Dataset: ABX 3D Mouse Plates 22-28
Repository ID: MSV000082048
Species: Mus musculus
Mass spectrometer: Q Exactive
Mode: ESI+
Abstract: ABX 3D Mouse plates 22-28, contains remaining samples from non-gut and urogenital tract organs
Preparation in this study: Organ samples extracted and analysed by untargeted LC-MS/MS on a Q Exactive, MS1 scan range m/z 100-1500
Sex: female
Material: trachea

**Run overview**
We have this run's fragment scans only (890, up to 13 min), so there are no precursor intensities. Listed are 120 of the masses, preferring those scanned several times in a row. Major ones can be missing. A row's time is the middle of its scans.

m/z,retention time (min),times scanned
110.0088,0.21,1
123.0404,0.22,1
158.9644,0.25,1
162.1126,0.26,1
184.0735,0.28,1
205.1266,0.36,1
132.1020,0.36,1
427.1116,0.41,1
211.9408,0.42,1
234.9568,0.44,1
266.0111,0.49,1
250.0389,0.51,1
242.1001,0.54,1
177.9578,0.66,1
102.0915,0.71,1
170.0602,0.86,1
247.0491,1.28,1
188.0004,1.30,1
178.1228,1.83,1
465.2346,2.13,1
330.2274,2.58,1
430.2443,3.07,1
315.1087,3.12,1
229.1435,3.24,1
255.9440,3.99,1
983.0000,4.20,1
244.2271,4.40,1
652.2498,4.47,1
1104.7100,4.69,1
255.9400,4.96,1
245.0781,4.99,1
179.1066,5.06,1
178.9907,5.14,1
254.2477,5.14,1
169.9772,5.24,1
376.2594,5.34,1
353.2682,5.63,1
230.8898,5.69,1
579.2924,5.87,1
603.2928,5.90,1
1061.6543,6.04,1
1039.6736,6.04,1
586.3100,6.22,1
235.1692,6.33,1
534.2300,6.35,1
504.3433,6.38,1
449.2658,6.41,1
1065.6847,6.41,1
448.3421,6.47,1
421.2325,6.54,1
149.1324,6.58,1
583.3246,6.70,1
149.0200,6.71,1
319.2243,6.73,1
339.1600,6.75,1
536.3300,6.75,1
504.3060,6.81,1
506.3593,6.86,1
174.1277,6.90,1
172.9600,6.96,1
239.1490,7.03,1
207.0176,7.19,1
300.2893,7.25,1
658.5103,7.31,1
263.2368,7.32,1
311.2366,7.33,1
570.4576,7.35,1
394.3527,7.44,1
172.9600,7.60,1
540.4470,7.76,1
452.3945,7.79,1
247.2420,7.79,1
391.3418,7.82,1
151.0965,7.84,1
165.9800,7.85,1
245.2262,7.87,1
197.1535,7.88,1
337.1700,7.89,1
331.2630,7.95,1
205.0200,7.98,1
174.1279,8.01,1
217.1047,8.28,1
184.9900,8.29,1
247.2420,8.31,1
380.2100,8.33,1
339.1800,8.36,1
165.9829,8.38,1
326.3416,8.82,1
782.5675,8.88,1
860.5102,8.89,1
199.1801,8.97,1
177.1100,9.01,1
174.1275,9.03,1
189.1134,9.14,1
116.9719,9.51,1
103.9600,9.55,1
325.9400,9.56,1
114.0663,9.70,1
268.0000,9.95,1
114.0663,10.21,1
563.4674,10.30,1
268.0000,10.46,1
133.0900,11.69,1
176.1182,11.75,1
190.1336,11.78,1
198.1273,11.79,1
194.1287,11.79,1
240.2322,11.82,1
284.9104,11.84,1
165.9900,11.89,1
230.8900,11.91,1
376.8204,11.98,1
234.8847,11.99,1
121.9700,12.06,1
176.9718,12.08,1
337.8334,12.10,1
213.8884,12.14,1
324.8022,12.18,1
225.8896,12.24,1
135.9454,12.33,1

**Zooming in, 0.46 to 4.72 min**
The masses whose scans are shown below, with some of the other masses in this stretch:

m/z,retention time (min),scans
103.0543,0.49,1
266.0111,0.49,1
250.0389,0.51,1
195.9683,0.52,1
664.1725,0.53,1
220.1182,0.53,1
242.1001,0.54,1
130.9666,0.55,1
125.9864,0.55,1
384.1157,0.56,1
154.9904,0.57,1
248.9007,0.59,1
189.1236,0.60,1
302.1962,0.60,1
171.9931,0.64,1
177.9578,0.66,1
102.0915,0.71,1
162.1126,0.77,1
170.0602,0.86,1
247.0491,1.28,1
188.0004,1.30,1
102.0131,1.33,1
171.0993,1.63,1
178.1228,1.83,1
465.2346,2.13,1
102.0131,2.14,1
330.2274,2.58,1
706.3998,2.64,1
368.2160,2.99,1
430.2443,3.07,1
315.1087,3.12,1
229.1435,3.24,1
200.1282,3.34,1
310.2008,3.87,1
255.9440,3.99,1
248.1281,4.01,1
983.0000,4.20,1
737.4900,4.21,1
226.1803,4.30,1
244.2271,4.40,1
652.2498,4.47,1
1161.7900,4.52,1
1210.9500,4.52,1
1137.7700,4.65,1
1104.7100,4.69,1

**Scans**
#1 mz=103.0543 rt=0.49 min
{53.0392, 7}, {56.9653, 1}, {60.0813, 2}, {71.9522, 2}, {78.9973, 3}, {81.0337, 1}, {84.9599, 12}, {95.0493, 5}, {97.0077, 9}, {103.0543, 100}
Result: The ion is C8H7+. This scan alone may not settle the call.

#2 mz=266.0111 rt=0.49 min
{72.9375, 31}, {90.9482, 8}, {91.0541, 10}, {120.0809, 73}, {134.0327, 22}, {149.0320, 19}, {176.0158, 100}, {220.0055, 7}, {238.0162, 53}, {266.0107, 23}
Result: Reads as iron adduct ion (FeC10H12NO4+). This scan alone may not settle the call. (p = 0.72)

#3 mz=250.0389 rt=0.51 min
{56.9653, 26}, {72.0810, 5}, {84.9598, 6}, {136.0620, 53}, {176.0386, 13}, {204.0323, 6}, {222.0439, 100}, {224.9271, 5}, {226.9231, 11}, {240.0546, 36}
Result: Mass differences fit CO to 222.0439, C2H2O3 to 176.0386. Fragments with one fitting formula: 136.0620 C5H6N5+, 72.0810 C4H10N+.

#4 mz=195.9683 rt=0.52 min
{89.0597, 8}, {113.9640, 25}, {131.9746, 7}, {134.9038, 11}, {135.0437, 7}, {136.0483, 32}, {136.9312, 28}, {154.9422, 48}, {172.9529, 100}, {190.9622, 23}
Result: Likely inorganic or metal-containing ion. (p = 0.80)

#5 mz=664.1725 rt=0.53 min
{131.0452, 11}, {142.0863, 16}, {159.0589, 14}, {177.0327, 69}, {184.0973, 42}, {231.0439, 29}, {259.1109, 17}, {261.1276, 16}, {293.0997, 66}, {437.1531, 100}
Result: Fragments with one fitting formula: 142.0863 C7H12NO2+.

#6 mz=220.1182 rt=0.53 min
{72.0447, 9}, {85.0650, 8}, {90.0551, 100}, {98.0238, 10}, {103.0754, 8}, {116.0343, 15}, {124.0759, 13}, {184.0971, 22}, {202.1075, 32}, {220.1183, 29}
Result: Level 2: pantothenic acid | C9H17NO5 | [M+H]+ | OC(C(=O)NCCC(=O)O)C(C)(C)CO. (Organic oxygen compounds > Organooxygen compounds).
Peak formulas, by exact mass:
- 220.1183: C9H18NO5+ precursor
- 202.1075: C9H16NO4+ (H2O lost)
- 184.0971: C9H14NO3+ (2 H2O lost)
- 124.0759: C7H10NO+
- 116.0343: C4H6NO3+ from *C(=O)NCCC(=O)O
- 103.0754: C5H11O2+ from *C(O)C(C)(C)CO
- 98.0238: C4H4NO2+
- 90.0551: C3H8NO2+
- 85.0650: C5H9O+
- 72.0447: C3H6NO+

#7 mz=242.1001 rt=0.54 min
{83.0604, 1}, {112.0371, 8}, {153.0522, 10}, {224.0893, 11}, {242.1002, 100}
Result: Elutes with scan 6, and together they fit one molecule, C9H17NO5, as [M+H]+ there and [M+Na]+ here. Likely pantothenic acid, CC(C)(CO)C(O)C(=O)NCCC(=O)O (C9H17NO5, [M+Na]+). (p = 0.85).
Peak formulas, by exact mass:
- 242.1002: C9H17NNaO5+ precursor
- 224.0893: C9H15NNaO4+ (H2O lost)
- 153.0522: C6H10NaO3+ (C3H7NO2 lost)
- 112.0371: C3H7NNaO2+
Candidates for C9H17NO5 [M+Na]+, with the chance of each:
- pantothenic acid, CC(C)(CO)C(O)C(=O)NCCC(=O)O: 85%
- none of these: 15%

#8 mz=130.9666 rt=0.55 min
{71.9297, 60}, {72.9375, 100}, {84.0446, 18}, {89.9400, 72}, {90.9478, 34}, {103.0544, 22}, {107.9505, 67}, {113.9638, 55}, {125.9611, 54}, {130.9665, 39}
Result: Reads as iron adduct ion (FeC2H5NO2+). (p = 0.97)

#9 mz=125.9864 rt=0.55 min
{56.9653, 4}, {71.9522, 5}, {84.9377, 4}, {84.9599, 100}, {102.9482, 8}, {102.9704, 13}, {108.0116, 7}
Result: Likely inorganic or metal-containing ion. (p = 0.80)

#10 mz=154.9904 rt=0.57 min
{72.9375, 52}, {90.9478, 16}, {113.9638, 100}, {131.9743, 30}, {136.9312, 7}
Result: Likely inorganic or metal-containing ion. (p = 0.80)

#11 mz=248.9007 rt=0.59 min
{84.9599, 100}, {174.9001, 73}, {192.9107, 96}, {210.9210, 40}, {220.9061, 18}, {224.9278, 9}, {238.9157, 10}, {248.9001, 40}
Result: Likely inorganic or metal-containing ion. (p = 0.80)

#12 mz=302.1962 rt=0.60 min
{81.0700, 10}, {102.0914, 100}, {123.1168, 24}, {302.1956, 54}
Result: Tentatively CC1(C)CC(OC(=O)CCC(=O)O)CC(C)(C)N1CCO (C15H27NO5, [M+H]+). (p = 0.65).
Peak formulas, by exact mass:
- 302.1956: C15H28NO5+ precursor
- 123.1168: C9H15+
- 102.0914: C5H12NO+
- 81.0700: C6H9+
Candidates for C15H27NO5 [M+H]+, with the chance of each:
- CC1(C)CC(OC(=O)CCC(=O)O)CC(C)(C)N1CCO: 65%
- CC1(C)CC(O)CC(C)(C)N1CCOC(=O)CCC(=O)O: 5%
- CCON1C(C)(C)CC(OC(=O)CCC(=O)O)CC1(C)C: 4%
- CC(O)N1C(C)(C)CC(OC(=O)CCC(=O)O)CC1(C)C: 3%
- none of these: 23%

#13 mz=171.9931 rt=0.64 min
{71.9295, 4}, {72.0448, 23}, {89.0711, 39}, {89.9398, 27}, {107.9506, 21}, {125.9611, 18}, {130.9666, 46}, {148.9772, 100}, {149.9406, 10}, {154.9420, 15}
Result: Likely inorganic or metal-containing ion. (p = 0.80)

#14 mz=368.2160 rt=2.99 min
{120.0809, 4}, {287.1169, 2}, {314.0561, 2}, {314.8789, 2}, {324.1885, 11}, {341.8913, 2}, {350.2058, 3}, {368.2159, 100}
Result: Tentative composition C16H31N3NaO5+. (p = 0.78).
Peak formulas, by exact mass:
- 368.2159: C16H31N3NaO5+ precursor
- 350.2058: C16H29N3NaO4+ (H2O lost)
- 324.1885: C14H27N3NaO4+ (C2H4O lost)
- 120.0809: C8H10N+
Candidates for C16H31N3O5 [M+Na]+, with the chance of each:
- Ile-Thr-Leu, CCC(C)C(N)C(=O)NC(C(=O)NC(CC(C)C)C(=O)O)C(C)O: 7%
- COC(=O)C(CC(C)C)NC(=O)C(NC(=O)C(N)C(C)O)C(C)C (in silico): 4%
- none of these: 89%

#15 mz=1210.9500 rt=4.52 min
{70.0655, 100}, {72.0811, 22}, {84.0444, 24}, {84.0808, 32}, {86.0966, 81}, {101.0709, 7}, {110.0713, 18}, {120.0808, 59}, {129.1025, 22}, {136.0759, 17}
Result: Fragments with one fitting formula: 136.0759 C8H10NO+, 129.1025 C6H13N2O+, 120.0808 C8H10N+, 110.0713 C5H8N3+, 101.0709 C4H9N2O+, 86.0966 C5H12N+, 84.0808 C5H10N+, 84.0444 C4H6NO+, 72.0811 C4H10N+, 70.0655 C4H8N+.

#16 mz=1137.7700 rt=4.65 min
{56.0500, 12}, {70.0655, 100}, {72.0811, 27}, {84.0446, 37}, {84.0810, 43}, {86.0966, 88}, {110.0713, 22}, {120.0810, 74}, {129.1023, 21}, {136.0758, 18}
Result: Fragments with one fitting formula: 136.0758 C8H10NO+, 129.1023 C6H13N2O+, 120.0810 C8H10N+, 110.0713 C5H8N3+, 86.0966 C5H12N+, 84.0810 C5H10N+, 84.0446 C4H6NO+, 72.0811 C4H10N+, 70.0655 C4H8N+, 56.0500 C3H6N+.

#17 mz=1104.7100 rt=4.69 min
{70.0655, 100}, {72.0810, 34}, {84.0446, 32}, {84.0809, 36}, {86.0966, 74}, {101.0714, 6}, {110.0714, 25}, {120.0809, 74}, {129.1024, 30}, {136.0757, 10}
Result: Fragments with one fitting formula: 136.0757 C8H10NO+, 129.1024 C6H13N2O+, 120.0809 C8H10N+, 110.0714 C5H8N3+, 101.0714 C4H9N2O+, 86.0966 C5H12N+, 84.0809 C5H10N+, 84.0446 C4H6NO+, 72.0810 C4H10N+, 70.0655 C4H8N+.

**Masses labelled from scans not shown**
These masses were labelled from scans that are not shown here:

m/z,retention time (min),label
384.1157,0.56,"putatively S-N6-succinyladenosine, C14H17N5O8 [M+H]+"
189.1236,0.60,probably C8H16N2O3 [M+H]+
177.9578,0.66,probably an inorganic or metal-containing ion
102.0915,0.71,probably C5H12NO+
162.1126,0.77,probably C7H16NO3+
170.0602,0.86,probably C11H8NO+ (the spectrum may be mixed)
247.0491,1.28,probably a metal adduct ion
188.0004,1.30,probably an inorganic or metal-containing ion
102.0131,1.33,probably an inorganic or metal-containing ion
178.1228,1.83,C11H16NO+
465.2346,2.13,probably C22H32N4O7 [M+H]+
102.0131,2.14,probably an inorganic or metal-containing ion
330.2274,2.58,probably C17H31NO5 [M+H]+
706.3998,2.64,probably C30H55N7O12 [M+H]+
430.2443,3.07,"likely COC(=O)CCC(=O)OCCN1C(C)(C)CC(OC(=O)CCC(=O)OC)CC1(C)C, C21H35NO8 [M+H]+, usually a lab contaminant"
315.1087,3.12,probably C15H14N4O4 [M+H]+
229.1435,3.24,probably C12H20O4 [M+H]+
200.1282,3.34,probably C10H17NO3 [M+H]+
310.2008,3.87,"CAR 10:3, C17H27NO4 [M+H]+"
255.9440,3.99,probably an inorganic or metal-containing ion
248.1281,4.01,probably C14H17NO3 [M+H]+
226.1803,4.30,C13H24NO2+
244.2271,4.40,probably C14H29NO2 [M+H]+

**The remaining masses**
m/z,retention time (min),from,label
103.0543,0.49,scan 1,probably C8H7+
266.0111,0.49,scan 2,probably an iron adduct ion
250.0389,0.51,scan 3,not assigned
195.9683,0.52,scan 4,probably an inorganic or metal-containing ion
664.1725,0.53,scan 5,not assigned
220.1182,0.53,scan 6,"putatively pantothenic acid, C9H17NO5 [M+H]+"
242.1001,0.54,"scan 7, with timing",probably [M+Na]+ of the molecule that gives 220.1182 (putatively pantothenic acid)
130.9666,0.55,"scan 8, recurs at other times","probably an iron adduct ion (perhaps background, or a peak's tail)"
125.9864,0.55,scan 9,probably an inorganic or metal-containing ion
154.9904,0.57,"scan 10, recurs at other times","probably an inorganic or metal-containing ion (perhaps background, or a peak's tail)"
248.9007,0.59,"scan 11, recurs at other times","probably an inorganic or metal-containing ion (perhaps background, or a peak's tail)"
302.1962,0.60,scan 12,"tentatively CC1(C)CC(OC(=O)CCC(=O)O)CC(C)(C)N1CCO, C15H27NO5 [M+H]+, usually a lab contaminant"
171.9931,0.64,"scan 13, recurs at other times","probably an inorganic or metal-containing ion (perhaps background, or a peak's tail)"
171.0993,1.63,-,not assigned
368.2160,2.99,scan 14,tentatively C16H31N3NaO5+
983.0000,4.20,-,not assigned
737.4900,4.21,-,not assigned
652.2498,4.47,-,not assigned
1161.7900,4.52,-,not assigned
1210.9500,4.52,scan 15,not assigned
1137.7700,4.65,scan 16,not assigned
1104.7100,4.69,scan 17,not assigned

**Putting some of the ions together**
- At 0.53 min, 2 masses probably come from one molecule, putatively pantothenic acid (C9H17NO5): 220.1182 [M+H]+ and 242.1001 [M+Na]+.